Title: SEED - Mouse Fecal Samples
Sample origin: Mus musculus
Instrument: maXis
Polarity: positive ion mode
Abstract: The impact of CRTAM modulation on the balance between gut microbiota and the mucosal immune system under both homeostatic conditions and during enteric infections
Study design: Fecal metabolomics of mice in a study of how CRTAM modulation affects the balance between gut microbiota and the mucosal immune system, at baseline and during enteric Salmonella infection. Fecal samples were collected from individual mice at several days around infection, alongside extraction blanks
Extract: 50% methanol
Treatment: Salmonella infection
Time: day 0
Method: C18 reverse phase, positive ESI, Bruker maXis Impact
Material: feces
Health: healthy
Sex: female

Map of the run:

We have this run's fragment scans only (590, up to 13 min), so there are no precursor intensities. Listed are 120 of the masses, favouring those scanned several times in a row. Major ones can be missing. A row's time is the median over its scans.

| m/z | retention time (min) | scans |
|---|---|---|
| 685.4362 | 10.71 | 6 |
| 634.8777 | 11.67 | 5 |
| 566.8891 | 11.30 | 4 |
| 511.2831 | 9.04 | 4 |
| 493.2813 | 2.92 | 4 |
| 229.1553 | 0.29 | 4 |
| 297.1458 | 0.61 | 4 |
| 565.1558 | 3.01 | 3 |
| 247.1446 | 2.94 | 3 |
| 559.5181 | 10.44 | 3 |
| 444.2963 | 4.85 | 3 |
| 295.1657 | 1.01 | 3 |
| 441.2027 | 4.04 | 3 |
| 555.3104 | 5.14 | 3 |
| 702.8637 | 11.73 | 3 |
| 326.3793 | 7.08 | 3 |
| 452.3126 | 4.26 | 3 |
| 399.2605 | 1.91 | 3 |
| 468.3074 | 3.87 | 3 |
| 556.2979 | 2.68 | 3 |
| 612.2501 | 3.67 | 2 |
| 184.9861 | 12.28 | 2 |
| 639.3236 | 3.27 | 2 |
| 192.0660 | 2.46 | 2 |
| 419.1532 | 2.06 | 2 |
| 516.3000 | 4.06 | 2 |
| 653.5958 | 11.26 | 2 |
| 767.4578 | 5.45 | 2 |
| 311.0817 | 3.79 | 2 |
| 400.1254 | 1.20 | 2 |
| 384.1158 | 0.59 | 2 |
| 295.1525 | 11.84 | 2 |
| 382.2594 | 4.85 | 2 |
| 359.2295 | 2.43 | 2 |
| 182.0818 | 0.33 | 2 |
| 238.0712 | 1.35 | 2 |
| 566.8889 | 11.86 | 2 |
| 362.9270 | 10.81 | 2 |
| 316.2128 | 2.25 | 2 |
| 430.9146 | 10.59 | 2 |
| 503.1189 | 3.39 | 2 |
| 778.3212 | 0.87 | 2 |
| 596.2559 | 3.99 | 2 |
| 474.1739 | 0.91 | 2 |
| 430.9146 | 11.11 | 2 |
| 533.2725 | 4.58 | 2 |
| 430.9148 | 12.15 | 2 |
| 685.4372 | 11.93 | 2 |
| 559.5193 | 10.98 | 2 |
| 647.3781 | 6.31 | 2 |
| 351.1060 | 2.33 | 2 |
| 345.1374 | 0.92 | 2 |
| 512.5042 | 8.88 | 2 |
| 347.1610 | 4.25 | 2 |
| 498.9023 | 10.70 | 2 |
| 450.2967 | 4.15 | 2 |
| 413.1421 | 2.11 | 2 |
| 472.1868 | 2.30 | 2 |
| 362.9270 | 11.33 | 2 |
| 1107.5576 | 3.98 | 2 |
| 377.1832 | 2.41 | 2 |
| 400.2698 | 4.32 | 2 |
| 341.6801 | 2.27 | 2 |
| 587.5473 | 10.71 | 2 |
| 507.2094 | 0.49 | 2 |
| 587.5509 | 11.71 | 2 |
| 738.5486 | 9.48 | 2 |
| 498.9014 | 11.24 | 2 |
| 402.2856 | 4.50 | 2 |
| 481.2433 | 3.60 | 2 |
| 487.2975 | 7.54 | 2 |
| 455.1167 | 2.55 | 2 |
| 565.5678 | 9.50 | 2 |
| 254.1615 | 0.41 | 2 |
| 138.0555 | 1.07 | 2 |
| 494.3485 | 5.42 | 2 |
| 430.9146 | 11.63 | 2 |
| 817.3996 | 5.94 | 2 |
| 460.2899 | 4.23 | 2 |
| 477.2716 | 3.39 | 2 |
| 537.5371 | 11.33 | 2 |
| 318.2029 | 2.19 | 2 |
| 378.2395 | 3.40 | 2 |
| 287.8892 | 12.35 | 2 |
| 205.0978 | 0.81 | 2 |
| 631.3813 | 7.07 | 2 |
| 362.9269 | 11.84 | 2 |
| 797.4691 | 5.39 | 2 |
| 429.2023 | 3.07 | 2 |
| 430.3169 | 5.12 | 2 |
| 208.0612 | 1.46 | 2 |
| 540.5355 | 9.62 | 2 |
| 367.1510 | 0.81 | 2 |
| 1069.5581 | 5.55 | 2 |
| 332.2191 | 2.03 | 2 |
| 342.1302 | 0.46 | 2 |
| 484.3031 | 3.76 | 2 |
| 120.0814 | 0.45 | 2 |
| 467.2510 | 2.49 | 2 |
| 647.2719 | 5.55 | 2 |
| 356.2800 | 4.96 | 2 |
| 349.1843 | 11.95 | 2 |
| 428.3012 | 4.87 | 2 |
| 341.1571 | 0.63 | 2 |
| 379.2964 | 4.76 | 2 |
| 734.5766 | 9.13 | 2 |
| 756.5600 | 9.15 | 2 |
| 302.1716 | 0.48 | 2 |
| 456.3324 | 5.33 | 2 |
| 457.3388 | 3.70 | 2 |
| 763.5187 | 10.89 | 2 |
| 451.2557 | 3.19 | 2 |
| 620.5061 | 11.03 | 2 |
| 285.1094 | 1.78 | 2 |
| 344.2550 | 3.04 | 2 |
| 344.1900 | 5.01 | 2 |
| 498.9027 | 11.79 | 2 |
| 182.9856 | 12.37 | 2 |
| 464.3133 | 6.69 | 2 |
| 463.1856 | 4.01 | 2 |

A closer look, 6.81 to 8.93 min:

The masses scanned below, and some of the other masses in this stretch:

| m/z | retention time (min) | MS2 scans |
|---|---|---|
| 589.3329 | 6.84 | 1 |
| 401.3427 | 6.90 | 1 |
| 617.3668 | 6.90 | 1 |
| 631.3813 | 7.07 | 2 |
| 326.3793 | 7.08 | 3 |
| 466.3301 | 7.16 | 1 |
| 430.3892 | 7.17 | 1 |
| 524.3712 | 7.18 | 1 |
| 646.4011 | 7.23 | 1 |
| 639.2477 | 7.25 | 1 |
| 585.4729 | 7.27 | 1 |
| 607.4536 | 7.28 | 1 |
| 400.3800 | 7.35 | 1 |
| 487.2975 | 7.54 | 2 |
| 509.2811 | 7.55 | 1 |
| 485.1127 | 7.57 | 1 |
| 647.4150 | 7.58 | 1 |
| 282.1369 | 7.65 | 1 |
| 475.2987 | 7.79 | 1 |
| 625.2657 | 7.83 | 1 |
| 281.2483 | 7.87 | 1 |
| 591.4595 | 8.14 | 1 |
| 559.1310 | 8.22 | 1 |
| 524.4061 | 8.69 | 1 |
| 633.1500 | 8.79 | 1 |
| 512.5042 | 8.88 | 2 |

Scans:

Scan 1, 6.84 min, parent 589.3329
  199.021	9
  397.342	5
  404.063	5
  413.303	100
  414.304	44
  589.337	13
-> Ion formula probably C31H50NaO9+. This ion alone may not settle the call. Confidence 0.51.
Peak formulas, by exact mass: 589.337 C31H50NaO9+ (precursor); 413.303 C25H42NaO3+ (loss of C6H8O6)

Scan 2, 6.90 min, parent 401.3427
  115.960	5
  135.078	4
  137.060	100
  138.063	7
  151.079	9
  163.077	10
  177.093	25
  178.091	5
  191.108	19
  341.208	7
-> Ion formula probably C27H45O2+. The call may need more than this one scan. Confidence 0.61.
Peak formulas, by exact mass: 191.108 C12H15O2+; 163.077 C10H11O2+; 137.060 C8H9O2+
Candidates for C27H44O2 [M+H]+, with the chance of each: 19% CC(=CCCC(C)CCCC1(C)CCc2cc(O)cc(C)c2O1)CCCC(C)C; 3% C=C(CCCC(C)CCCC(C)CCCC(C)C)CCC1=CC(=O)C=C(C)C1=O; 78% other

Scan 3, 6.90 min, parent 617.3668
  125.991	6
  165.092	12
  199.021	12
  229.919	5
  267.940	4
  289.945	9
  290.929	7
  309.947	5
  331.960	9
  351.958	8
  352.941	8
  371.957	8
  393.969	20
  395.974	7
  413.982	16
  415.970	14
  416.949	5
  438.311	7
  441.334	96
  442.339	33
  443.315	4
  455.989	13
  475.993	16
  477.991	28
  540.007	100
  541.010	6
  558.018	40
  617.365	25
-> Ion formula probably C33H54NaO9+. Some main peaks are unassigned, so the spectrum may be mixed.

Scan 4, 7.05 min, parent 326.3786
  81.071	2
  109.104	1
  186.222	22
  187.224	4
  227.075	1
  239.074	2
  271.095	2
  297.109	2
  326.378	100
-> [M]+ of C22H48N; a weak lead is Didecyl-dimethylammonium, CCCCCCCCCC[N+](C)(C)CCCCCCCCCC or something close to it. Confidence 0.64. Likely class: Organonitrogen compounds.
Peak formulas, by exact mass: 326.378 C22H48N+ (precursor); 186.222 C12H28N+ (loss of C10H20)

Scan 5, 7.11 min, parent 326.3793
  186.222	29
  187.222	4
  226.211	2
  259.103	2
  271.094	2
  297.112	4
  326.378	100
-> [M]+ of C22H48N; a weak lead is Didecyl-dimethylammonium, CCCCCCCCCC[N+](C)(C)CCCCCCCCCC or something close to it. Confidence 0.64. Likely class: Organonitrogen compounds.
Peak formulas, by exact mass: 326.378 C22H48N+ (precursor); 186.222 C12H28N+ (loss of C10H20)

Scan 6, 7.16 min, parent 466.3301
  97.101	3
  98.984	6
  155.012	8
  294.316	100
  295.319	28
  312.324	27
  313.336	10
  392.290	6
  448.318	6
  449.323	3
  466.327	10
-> Ion C23H49NO6P+, likely [M+H]+ of C23H48NO6P; structure open. Confidence 0.91. Likely class: Glycerophospholipids. A better scan would help confirm this.
Peak formulas, by exact mass: 466.327 C23H49NO6P+ (precursor); 294.316 C20H40N+ (loss of C3H9O6P); 155.012 C3H8O5P+

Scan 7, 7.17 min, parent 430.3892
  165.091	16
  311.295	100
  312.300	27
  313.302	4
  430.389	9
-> [M]+ of C25H52NO4; a weak lead is bis(2-hydroxyethyl)-methyl-(2-octadecanoyloxyethyl)azanium, CCCCCCCCCCCCCCCCCC(=O)OCC[N+](C)(CCO)CCO or something close to it. A better scan would help confirm this. Confidence 0.56.
Peak formulas, by exact mass: 430.389 C25H52NO4+ (precursor); 311.295 C20H39O2+ (loss of C5H13NO2)

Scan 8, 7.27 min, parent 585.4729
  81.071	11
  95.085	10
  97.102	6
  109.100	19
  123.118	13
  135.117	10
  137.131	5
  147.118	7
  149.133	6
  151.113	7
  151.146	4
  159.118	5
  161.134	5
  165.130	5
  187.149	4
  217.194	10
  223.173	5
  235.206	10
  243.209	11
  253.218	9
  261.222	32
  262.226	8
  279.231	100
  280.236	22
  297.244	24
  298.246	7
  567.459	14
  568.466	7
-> The ion is C34H65O7+. This ion alone may not settle the call.

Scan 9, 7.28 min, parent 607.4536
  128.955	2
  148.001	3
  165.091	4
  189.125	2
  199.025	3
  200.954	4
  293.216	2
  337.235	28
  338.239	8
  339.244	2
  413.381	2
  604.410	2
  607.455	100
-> Ion formula probably C34H64NaO7+.
Peak formulas, by exact mass: 607.455 C34H64NaO7+ (precursor); 337.235 C18H34NaO4+; 189.125 C11H18NaO+; 165.091 C10H13O2+

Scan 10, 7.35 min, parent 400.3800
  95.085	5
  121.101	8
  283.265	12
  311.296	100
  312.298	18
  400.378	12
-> Ion formula probably C24H50NO3+. Confidence 0.86.
Peak formulas, by exact mass: 400.378 C24H50NO3+ (precursor); 311.296 C20H39O2+ (loss of C4H11NO); 283.265 C18H35O2+ (loss of C6H15NO); 95.085 C7H11+
Candidates for C24H50NO3 [M]+, with the chance of each: 45% 2-hydroxyethyl-dimethyl-(2-octadecanoyloxyethyl)azanium, CCCCCCCCCCCCCCCCCC(=O)OCC[N+](C)(C)CCO; 55% other

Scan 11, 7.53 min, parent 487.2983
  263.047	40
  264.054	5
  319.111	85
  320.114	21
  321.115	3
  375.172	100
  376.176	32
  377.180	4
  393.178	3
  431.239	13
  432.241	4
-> Ion formula probably C29H44O4P+.

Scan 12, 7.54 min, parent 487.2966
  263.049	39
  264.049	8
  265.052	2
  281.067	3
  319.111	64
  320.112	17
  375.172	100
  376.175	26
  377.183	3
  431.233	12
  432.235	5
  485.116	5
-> Tentatively CC(C)(C)c1cc2c(c(C(C)(C)C)c1)OP(=O)(O)Oc1c(cc(C(C)(C)C)cc1C(C)(C)C)C2 (C29H43O4P, [M+H]+). Confidence 0.58. Likely class: Organic phosphoric acids and derivatives.
Peak formulas, by exact mass: 375.172 C21H28O4P+ (loss of C8H16); 319.111 C17H20O4P+ (loss of C12H24)
Candidates for C29H43O4P [M+H]+, with the chance of each: 58% CC(C)(C)c1cc2c(c(C(C)(C)C)c1)OP(=O)(O)Oc1c(cc(C(C)(C)C)cc1C(C)(C)C)C2; 42% other

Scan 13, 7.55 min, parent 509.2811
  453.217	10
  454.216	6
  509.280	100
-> Appears at about the same time as scan 12, and the two masses fit one molecule, C29H43O4P, as [M+H]+ there and [M+Na]+ here. Tentatively CC(C)(C)c1cc2c(c(C(C)(C)C)c1)OP(=O)(O)Oc1c(cc(C(C)(C)C)cc1C(C)(C)C)C2 (C29H43O4P, [M+Na]+). This ion alone may not settle the call. Confidence 0.53.
Peak formulas, by exact mass: 509.280 C29H43NaO4P+ (precursor); 453.217 C25H35NaO4P+ (loss of C4H8)

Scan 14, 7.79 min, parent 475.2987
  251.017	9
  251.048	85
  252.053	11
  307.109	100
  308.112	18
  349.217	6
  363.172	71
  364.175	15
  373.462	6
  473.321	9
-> Tentatively bis(2,4-ditert-butylphenyl) hydrogen phosphate, CC(C)(C)c1ccc(OP(=O)(O)Oc2ccc(C(C)(C)C)cc2C(C)(C)C)c(C(C)(C)C)c1 (C28H43O4P, [M+H]+). Confidence 0.54. Likely class: Organic phosphoric acids and derivatives. A better scan would help confirm this.
Peak formulas, by exact mass: 307.109 C16H20O4P+ (loss of C12H24); 251.048 C12H12O4P+
Candidates for C28H43O4P [M+H]+, with the chance of each: 54% bis(2,4-ditert-butylphenyl) hydrogen phosphate, CC(C)(C)c1ccc(OP(=O)(O)Oc2ccc(C(C)(C)C)cc2C(C)(C)C)c(C(C)(C)C)c1; 46% other

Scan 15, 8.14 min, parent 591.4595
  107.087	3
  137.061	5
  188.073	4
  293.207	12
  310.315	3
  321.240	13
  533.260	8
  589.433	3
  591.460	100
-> Ion formula probably C34H64NaO6+. A better scan would help confirm this.

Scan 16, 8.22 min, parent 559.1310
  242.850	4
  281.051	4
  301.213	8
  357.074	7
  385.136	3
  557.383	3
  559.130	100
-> Likely siloxane background ion. A better scan would help confirm this. Confidence 0.90.

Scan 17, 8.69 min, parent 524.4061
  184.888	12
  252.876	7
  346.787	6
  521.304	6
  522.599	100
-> Ion formula probably C27H59NO6P+. A better scan would help confirm this. Some main peaks are unassigned, so the spectrum may be mixed.

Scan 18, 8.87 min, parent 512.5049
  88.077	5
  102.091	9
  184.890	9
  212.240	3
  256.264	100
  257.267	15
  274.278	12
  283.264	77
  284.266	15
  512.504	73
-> The ion is C32H66NO3+. A better scan would help confirm this. Confidence 0.97.
Peak formulas, by exact mass: 512.504 C32H66NO3+ (precursor); 283.264 C18H35O2+; 256.264 C16H34NO+; 102.091 C5H12NO+; 88.077 C4H10NO+

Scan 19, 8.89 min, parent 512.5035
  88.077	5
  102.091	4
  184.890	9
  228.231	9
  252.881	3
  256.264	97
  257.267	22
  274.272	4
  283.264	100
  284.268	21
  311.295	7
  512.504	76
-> The ion is C32H66NO3+. A better scan would help confirm this. Confidence 0.93.
Peak formulas, by exact mass: 512.504 C32H66NO3+ (precursor); 311.295 C20H39O2+; 283.264 C18H35O2+; 256.264 C16H34NO+; 88.077 C4H10NO+

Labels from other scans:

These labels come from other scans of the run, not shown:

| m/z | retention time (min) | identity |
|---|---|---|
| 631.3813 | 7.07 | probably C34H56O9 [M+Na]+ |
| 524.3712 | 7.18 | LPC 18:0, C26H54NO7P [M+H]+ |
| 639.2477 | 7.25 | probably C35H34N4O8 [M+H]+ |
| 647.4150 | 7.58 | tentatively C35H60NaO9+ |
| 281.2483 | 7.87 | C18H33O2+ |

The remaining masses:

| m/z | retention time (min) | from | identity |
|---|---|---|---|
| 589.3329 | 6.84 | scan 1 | tentatively C31H50NaO9+ |
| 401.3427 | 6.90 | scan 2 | tentatively C27H45O2+ |
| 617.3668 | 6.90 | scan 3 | tentatively C33H54NaO9+ (the spectrum may be mixed) |
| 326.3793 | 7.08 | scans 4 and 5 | tentatively Didecyl-dimethylammonium or an isomer, C22H48N [M]+, usually a lab contaminant |
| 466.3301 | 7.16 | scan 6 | probably C23H48NO6P [M+H]+ |
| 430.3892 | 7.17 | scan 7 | tentatively bis(2-hydroxyethyl)-methyl-(2-octadecanoyloxyethyl)azanium or an isomer, C25H52NO4 [M]+, usually a lab contaminant |
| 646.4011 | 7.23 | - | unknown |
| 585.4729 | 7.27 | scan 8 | probably C34H65O7+ |
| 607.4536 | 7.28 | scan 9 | tentatively C34H64NaO7+ |
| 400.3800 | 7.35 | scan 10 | tentatively C24H50NO3+ |
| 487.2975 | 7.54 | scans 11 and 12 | tentatively CC(C)(C)c1cc2c(c(C(C)(C)C)c1)OP(=O)(O)Oc1c(cc(C(C)(C)C)cc1C(C)(C)C)C2, C29H43O4P [M+H]+, usually a lab contaminant |
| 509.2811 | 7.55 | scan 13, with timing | probably [M+Na]+ of the molecule that gives 487.2975 (C29H43O4P), usually a lab contaminant |
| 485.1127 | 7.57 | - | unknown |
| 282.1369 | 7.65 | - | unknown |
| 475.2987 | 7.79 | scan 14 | tentatively bis(2,4-ditert-butylphenyl) hydrogen phosphate, C28H43O4P [M+H]+, usually a lab contaminant |
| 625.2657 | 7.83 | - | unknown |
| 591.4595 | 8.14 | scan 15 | tentatively C34H64NaO6+ |
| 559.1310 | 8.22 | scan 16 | probably a siloxane background ion |
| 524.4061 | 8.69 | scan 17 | tentatively C27H59NO6P+ (the spectrum may be mixed) |
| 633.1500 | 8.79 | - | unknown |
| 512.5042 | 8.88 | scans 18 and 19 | probably C32H66NO3+ |

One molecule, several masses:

- At 7.54 min, 2 masses probably come from one molecule, tentatively CC(C)(C)c1cc2c(c(C(C)(C)C)c1)OP(=O)(O)Oc1c(cc(C(C)(C)C)cc1C(C)(C)C)C2 (C29H43O4P), usually a lab contaminant: 487.2975 [M+H]+ and 509.2811 [M+Na]+.